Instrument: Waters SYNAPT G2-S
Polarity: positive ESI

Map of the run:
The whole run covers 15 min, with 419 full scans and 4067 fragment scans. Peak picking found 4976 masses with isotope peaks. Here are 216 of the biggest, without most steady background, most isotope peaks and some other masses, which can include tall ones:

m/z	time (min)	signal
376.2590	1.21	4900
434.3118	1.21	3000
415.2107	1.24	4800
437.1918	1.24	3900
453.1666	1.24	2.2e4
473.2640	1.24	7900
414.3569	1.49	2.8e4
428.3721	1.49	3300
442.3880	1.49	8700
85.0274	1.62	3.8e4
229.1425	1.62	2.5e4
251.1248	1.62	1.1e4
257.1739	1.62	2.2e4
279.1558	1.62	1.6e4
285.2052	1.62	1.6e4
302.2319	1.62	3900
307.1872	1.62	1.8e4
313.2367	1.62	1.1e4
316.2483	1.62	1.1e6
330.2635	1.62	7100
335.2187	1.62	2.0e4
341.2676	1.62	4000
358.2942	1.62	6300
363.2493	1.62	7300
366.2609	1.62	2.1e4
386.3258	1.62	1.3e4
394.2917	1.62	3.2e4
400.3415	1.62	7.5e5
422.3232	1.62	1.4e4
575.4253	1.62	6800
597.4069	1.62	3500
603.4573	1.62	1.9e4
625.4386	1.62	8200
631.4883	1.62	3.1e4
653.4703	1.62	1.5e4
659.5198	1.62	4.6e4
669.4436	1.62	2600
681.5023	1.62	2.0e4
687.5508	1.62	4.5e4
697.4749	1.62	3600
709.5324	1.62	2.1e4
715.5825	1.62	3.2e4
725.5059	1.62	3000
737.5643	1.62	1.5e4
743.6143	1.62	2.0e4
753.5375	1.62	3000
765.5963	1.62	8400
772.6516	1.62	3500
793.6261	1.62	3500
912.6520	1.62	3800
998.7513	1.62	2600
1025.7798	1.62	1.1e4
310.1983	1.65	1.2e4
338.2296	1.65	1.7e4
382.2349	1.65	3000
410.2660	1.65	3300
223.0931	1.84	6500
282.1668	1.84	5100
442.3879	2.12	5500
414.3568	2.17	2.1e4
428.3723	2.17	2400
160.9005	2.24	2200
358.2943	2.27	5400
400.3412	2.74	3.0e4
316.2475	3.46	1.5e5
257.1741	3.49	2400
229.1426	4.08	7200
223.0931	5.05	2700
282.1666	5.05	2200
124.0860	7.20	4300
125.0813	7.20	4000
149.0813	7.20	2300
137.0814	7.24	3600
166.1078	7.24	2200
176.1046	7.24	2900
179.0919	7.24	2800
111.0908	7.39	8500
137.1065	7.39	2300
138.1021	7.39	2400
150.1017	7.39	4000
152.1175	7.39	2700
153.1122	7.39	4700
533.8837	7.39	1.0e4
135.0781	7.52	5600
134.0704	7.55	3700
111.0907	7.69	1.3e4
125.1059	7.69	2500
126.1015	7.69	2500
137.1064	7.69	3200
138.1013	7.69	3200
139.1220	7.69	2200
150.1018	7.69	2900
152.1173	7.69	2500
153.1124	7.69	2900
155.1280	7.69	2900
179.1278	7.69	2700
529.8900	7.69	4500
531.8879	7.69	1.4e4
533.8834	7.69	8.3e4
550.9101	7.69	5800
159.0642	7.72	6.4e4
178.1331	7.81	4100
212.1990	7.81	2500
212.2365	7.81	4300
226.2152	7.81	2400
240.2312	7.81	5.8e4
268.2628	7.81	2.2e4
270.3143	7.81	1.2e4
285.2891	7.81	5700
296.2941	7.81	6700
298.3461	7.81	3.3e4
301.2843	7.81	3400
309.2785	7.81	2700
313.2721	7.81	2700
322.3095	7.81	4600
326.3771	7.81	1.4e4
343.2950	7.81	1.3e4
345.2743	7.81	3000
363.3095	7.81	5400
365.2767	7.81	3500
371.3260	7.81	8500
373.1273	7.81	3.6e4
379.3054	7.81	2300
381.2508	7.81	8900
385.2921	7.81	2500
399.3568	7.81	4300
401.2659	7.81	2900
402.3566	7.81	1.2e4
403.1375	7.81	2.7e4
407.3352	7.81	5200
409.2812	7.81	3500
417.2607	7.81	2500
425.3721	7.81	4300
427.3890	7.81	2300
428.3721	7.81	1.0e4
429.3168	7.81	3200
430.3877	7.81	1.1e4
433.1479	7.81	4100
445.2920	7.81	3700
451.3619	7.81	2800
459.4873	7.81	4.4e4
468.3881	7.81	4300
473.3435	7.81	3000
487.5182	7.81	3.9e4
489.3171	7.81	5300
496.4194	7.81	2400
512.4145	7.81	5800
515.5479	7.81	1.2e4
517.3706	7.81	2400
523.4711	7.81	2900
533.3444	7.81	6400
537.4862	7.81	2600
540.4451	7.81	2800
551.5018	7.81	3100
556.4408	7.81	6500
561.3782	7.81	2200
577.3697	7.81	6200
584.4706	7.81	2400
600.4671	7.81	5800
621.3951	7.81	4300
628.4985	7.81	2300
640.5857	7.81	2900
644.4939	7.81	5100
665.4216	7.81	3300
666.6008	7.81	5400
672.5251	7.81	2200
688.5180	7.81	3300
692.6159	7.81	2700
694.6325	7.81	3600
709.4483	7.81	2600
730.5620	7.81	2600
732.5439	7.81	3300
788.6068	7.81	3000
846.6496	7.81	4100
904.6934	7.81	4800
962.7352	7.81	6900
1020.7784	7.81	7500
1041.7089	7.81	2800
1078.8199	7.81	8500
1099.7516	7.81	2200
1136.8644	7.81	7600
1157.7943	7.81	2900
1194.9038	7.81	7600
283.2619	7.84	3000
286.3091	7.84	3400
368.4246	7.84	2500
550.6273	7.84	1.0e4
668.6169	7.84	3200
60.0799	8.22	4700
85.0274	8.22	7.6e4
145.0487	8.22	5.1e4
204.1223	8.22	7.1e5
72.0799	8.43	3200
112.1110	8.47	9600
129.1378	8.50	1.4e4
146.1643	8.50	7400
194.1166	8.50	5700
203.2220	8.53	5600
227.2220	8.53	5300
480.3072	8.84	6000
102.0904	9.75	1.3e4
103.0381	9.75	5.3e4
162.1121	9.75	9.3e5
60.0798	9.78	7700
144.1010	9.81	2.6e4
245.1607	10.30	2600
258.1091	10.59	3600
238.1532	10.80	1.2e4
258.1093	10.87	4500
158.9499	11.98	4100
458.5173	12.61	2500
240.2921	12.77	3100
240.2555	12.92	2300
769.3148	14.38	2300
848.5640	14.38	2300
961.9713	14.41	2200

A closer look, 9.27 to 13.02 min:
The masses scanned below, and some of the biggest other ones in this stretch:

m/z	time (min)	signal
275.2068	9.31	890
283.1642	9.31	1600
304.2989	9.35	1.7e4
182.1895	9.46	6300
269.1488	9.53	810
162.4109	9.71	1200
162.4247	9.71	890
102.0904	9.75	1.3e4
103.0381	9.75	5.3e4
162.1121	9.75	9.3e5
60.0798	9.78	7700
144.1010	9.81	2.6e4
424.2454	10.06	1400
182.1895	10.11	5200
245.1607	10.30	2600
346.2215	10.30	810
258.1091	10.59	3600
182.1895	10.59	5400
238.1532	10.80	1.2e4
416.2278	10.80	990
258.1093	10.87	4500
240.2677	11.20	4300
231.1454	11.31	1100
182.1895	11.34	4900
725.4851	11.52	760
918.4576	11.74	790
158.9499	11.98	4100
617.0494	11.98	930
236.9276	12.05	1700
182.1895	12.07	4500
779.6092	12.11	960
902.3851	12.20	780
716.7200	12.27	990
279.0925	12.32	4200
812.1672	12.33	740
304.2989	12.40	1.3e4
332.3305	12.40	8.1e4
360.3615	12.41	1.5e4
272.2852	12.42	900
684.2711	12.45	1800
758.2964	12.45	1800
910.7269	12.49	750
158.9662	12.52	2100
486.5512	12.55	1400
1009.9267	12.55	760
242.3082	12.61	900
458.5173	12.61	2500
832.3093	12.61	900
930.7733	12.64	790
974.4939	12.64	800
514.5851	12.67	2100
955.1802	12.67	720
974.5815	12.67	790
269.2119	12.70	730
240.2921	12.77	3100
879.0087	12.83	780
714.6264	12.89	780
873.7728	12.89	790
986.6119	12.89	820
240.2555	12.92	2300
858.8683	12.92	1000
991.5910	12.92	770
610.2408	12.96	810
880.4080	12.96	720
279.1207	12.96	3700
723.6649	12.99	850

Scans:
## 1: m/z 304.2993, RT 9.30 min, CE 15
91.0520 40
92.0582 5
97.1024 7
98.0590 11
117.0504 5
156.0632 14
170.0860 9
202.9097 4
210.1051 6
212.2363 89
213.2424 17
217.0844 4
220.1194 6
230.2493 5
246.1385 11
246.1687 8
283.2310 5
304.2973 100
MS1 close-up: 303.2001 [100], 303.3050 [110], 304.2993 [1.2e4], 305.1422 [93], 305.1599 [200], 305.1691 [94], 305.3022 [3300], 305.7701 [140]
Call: Tentatively Benzododecinium, CCCCCCCCCCCC[N+](C)(C)Cc1ccccc1 or a related isomer (C21H38N, [M]+). Confidence 0.62. Class: Benzene and substituted derivatives.
Peaks: 91.0520: C7H7+; 97.1024: C7H13+; 212.2363: C14H30N+; 304.2973: C21H38N+ (precursor)

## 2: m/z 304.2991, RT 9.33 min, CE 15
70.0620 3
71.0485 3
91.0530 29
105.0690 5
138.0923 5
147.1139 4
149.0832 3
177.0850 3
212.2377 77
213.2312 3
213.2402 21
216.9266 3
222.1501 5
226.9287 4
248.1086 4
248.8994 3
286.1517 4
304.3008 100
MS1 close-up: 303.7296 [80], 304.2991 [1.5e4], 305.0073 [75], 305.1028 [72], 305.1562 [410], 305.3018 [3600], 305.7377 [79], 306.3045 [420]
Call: [M]+ of C21H38N: Benzododecinium, CCCCCCCCCCCC[N+](C)(C)Cc1ccccc1, or an isomer much like it. Confidence 0.91. Class: Benzene and substituted derivatives. A better scan would help confirm this.
Peaks: 91.0530: C7H7+; 105.0690: C8H9+; 212.2377: C14H30N+; 304.3008: C21H38N+ (precursor)

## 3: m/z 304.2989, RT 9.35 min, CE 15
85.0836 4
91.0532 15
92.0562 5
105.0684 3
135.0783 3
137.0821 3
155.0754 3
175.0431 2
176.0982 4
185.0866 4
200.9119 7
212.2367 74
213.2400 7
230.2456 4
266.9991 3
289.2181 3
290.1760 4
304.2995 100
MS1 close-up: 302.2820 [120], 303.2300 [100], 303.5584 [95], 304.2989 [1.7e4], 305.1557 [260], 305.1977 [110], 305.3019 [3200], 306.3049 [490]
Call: [M]+ of C21H38N: Benzododecinium, CCCCCCCCCCCC[N+](C)(C)Cc1ccccc1, or an isomer much like it. A better scan would help confirm this. Confidence 0.91.
Peaks: 91.0532: C7H7+; 212.2367: C14H30N+; 304.2995: C21H38N+ (precursor)

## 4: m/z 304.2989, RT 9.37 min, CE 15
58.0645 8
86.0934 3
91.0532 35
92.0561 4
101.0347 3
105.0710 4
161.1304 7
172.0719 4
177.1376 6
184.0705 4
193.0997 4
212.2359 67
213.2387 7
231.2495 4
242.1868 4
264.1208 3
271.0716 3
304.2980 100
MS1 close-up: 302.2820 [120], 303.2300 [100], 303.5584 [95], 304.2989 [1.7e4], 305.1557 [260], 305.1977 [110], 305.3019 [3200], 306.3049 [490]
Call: [M]+ of C21H38N: Benzododecinium, CCCCCCCCCCCC[N+](C)(C)Cc1ccccc1, or an isomer much like it. Confidence 0.91. Class: Benzene and substituted derivatives. A better scan would help confirm this.
Peaks: 58.0645: C3H8N+; 91.0532: C7H7+; 105.0710: C8H9+; 161.1304: C12H17+; 212.2359: C14H30N+; 304.2980: C21H38N+ (precursor)

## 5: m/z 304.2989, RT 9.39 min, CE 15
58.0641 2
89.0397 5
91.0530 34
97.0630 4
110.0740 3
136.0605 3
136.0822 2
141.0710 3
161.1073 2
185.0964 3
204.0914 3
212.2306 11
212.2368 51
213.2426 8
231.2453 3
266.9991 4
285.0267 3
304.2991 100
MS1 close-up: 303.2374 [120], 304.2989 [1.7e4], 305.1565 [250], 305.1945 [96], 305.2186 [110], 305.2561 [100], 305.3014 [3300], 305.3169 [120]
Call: [M]+ of C21H38N: Benzododecinium, CCCCCCCCCCCC[N+](C)(C)Cc1ccccc1, or an isomer much like it. Confidence 0.91. Class: Benzene and substituted derivatives. A better scan would help confirm this.
Peaks: 58.0641: C3H8N+; 89.0397: C7H5+; 91.0530: C7H7+; 212.2368: C14H30N+; 304.2991: C21H38N+ (precursor)

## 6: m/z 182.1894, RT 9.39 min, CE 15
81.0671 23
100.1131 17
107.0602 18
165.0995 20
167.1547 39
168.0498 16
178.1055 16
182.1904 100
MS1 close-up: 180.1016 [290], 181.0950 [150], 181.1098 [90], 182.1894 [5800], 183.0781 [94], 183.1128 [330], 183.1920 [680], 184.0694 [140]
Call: Tentative composition C12H24N+. A better scan would help confirm this.

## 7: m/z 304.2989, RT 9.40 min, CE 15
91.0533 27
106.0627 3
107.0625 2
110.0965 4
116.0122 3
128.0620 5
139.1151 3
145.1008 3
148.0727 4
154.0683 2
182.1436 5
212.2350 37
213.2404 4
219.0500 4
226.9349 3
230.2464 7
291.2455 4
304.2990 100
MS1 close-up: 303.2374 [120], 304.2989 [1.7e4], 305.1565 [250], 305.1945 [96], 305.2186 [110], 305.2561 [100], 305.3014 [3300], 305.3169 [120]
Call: Tentatively Benzododecinium, CCCCCCCCCCCC[N+](C)(C)Cc1ccccc1 or a related isomer (C21H38N, [M]+). Confidence 0.62.
Peaks: 91.0533: C7H7+; 110.0965: C7H12N+; 145.1008: C11H13+; 212.2350: C14H30N+; 304.2990: C21H38N+ (precursor)

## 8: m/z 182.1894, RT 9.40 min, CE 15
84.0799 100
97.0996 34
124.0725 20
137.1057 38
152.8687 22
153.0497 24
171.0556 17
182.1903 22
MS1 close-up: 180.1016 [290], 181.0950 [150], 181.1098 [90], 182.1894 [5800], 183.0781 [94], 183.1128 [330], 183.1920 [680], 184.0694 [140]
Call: Tentative composition C12H24N+. Confidence 0.77.
Structure candidates for C12H23N [M+H]+, most likely first: 13-azabicyclo[7.3.1]tridecane, C1CCCC2CCCC(CCC1)N2 (0.10); N-butyl-2-ethylhex-2-en-1-imine, CCCC=C(C=NCCCC)CC (0.05); not listed (0.85)
Peaks: 84.0799: C5H10N+; 97.0996: C7H13+; 182.1903: C12H24N+ (precursor)

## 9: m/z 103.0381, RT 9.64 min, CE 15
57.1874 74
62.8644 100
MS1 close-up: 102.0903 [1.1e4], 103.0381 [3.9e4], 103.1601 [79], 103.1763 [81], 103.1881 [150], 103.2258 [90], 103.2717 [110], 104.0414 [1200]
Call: Composition C4H7O3+; not identified further. Possibly formed in the source. Some main peaks are unassigned, so the spectrum may be mixed.

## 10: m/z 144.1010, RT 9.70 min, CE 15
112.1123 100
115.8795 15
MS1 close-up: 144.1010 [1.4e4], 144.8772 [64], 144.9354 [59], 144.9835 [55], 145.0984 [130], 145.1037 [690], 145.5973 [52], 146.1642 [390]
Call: Tentative composition C7H14NO2+. A better scan would help confirm this.

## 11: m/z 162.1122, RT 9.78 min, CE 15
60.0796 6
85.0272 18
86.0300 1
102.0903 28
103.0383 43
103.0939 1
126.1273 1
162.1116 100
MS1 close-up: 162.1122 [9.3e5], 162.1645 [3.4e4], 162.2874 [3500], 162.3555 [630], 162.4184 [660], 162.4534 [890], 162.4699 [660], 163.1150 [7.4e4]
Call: Composition C7H16NO3+; not identified further. Confidence 1.00.
Peaks: 60.0796: C3H10N+; 85.0272: C4H5O2+; 102.0903: C5H12NO+; 103.0383: C4H7O3+; 162.1116: C7H16NO3+ (precursor)

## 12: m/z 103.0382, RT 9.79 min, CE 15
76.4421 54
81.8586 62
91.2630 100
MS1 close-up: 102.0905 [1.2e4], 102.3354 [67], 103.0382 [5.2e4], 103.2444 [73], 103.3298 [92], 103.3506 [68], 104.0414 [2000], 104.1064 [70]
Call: Comes out with scan 11, which has this ion among its fragments, so it may be a piece formed before the scan. From this scan alone: Composition C4H7O3+; not identified further. Possibly formed in the source. Some main peaks are unassigned, so the spectrum may be mixed.

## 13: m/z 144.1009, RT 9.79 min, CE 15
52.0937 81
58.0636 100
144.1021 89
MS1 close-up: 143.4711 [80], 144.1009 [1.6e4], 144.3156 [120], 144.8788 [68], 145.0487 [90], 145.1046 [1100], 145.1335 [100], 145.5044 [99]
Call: Composition C7H14NO2+; not identified further. Another ion of the same compound would help confirm this. Confidence 0.92.
Peaks: 58.0636: C3H8N+; 144.1021: C7H14NO2+ (precursor)

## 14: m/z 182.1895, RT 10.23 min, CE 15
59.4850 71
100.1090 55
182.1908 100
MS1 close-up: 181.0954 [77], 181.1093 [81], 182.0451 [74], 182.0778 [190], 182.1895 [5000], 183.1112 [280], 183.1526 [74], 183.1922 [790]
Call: Tentative composition C12H24N+. A better scan would help confirm this. Some main peaks are unassigned, so the spectrum may be mixed.

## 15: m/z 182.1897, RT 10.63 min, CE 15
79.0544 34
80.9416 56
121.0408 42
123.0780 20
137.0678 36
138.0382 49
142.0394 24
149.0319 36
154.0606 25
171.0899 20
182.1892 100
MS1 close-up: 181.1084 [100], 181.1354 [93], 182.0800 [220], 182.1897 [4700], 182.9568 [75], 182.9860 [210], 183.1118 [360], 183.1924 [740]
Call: Tentative composition C12H24N+. A better scan would help confirm this. Some main peaks are unassigned, so the spectrum may be mixed.

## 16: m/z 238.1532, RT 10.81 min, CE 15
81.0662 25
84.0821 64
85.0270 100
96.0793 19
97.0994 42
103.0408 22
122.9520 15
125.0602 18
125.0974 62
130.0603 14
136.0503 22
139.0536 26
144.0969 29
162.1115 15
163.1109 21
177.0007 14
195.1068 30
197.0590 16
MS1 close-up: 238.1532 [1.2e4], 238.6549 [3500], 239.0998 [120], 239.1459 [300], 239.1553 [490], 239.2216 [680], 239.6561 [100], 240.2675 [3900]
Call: Likely multiply charged ion. Another ion of the same compound would help confirm this. Confidence 0.90.

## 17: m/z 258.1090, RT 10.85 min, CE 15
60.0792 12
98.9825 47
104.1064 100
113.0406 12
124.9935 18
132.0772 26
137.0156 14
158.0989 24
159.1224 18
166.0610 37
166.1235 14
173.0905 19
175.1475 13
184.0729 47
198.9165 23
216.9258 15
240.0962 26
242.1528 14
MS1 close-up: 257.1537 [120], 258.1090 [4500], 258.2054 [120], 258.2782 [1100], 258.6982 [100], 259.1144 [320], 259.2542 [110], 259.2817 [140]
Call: Composition C8H21NO6P+; not identified further. Confidence 0.98. Class: Glycerophospholipids.
Peaks: 60.0792: C3H10N+; 98.9825: H4O4P+; 104.1064: C5H14NO+; 166.0610: C5H13NO3P+; 184.0729: C5H15NO4P+; 240.0962: C8H19NO5P+

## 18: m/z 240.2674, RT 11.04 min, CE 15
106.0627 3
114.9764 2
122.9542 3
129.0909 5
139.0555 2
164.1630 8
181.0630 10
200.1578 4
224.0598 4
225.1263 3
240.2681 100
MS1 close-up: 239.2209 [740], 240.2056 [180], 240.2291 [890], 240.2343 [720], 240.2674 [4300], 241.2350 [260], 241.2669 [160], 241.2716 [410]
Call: Tentative composition C16H34N+. Possibly formed in the source.

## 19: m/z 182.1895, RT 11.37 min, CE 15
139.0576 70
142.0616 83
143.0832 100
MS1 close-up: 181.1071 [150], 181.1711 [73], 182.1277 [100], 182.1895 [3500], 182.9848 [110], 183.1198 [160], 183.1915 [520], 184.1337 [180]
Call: Composition C12H24N+; not identified further. A better scan would help confirm this. Some main peaks are unassigned, so the spectrum may be mixed.

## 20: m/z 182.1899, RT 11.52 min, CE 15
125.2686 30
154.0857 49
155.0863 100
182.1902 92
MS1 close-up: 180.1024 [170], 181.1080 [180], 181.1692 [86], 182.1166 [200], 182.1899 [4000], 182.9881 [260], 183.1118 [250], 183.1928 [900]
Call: Tentative composition C12H24N+. A better scan would help confirm this. Some main peaks are unassigned, so the spectrum may be mixed.

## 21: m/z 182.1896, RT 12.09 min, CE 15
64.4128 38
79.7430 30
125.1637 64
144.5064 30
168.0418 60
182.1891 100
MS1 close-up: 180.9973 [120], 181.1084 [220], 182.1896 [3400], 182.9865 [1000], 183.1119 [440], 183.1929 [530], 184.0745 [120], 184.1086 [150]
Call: Tentative composition C12H24N+. A better scan would help confirm this. Some main peaks are unassigned, so the spectrum may be mixed.

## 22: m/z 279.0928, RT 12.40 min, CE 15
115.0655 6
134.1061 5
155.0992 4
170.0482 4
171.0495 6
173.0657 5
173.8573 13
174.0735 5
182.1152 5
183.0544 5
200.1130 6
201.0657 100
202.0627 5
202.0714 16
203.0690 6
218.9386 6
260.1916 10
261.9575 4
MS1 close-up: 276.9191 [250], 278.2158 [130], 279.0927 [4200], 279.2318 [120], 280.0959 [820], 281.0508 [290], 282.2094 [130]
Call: Composition C18H16OP+; not identified further. A better scan would help confirm this. Some main peaks are unassigned, so the spectrum may be mixed.

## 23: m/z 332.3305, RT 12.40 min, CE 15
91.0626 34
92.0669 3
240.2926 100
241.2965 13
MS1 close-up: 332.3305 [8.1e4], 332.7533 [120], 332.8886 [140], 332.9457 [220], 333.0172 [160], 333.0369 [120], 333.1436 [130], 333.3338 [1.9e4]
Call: Composition C23H42N+; not identified further. A better scan would help confirm this.

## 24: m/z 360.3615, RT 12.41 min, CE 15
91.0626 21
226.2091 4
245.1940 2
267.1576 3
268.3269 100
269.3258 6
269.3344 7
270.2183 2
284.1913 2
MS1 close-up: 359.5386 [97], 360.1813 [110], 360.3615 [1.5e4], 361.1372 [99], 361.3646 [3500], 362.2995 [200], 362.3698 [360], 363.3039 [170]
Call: Tentative composition C25H46N+. A better scan would help confirm this.

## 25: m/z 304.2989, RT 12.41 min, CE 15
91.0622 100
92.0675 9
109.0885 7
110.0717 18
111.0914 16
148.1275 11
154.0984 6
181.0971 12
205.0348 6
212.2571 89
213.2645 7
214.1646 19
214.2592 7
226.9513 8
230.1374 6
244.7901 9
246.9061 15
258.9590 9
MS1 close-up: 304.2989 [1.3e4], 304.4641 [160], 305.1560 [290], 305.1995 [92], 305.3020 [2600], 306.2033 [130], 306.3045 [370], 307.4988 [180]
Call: Tentative composition C21H38N+. A better scan would help confirm this.

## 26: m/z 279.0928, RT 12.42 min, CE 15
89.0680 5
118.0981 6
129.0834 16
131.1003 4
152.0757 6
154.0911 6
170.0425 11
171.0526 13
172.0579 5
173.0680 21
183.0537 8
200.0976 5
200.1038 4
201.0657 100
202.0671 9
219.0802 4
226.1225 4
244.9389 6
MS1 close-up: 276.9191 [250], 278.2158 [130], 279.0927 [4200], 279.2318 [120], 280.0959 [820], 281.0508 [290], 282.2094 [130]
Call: Composition C18H16OP+; not identified further. A better scan would help confirm this. Some main peaks are unassigned, so the spectrum may be mixed.

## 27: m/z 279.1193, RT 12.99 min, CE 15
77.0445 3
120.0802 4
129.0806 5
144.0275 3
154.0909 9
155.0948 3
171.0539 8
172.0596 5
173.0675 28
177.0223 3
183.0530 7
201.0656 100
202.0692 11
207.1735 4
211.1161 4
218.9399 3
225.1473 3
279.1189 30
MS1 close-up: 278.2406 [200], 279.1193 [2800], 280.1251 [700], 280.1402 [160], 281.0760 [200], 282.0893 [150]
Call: No confident formula. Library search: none.

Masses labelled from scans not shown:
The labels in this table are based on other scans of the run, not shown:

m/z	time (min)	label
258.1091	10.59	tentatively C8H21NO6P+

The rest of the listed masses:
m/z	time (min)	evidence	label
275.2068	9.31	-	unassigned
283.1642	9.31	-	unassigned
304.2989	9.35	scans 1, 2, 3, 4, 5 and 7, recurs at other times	likely Benzododecinium or an isomer, C21H38N [M]+, usually a lab contaminant (perhaps background, or a peak's tail)
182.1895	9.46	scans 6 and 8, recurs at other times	tentatively C12H24N+ (perhaps background, or a peak's tail)
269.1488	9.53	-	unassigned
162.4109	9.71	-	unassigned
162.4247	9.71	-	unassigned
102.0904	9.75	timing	probably an in-source fragment of the molecule that gives 162.1121 (C7H16NO3+)
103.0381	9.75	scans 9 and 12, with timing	C4H7O3+, probably an in-source fragment of the molecule that gives 162.1121 (C7H16NO3+)
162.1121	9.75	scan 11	C7H16NO3+
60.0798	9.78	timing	probably an in-source fragment of the molecule that gives 162.1121 (C7H16NO3+)
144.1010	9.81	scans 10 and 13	tentatively C7H14NO2+
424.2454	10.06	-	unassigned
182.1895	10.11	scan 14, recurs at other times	tentatively C12H24N+ (the spectrum may be mixed) (perhaps background, or a peak's tail)
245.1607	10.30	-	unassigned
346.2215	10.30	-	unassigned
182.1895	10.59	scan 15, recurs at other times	tentatively C12H24N+ (the spectrum may be mixed) (perhaps background, or a peak's tail)
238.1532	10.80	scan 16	probably a multiply charged ion
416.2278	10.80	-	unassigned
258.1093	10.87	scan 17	C8H21NO6P+
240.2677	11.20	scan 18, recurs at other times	tentatively C16H34N+ (perhaps background, or a peak's tail)
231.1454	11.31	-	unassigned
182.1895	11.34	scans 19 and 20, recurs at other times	probably C12H24N+ (the spectrum may be mixed) (perhaps background, or a peak's tail)
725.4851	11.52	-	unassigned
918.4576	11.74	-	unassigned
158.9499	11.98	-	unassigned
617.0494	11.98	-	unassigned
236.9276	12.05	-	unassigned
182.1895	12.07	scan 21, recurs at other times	tentatively C12H24N+ (the spectrum may be mixed) (perhaps background, or a peak's tail)
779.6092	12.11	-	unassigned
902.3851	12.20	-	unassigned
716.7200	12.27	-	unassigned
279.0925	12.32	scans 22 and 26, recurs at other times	probably C18H16OP+ (the spectrum may be mixed) (perhaps background, or a peak's tail)
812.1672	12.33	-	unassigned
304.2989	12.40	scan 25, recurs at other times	tentatively C21H38N+ (perhaps background, or a peak's tail)
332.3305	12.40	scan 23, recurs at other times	probably C23H42N+ (perhaps background, or a peak's tail)
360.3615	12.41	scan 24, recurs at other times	tentatively C25H46N+ (perhaps background, or a peak's tail)
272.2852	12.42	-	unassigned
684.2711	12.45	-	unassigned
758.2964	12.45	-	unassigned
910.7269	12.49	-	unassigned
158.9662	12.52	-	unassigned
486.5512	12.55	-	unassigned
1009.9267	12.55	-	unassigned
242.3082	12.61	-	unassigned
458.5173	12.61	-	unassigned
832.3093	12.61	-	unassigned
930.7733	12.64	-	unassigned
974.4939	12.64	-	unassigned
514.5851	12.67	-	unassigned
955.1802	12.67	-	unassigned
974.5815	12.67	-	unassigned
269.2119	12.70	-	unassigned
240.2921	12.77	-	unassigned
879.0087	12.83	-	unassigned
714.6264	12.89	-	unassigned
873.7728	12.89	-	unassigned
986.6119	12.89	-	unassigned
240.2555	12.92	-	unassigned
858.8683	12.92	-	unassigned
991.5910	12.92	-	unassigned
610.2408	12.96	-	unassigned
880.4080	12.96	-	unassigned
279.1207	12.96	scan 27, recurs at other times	unassigned (perhaps background, or a peak's tail)
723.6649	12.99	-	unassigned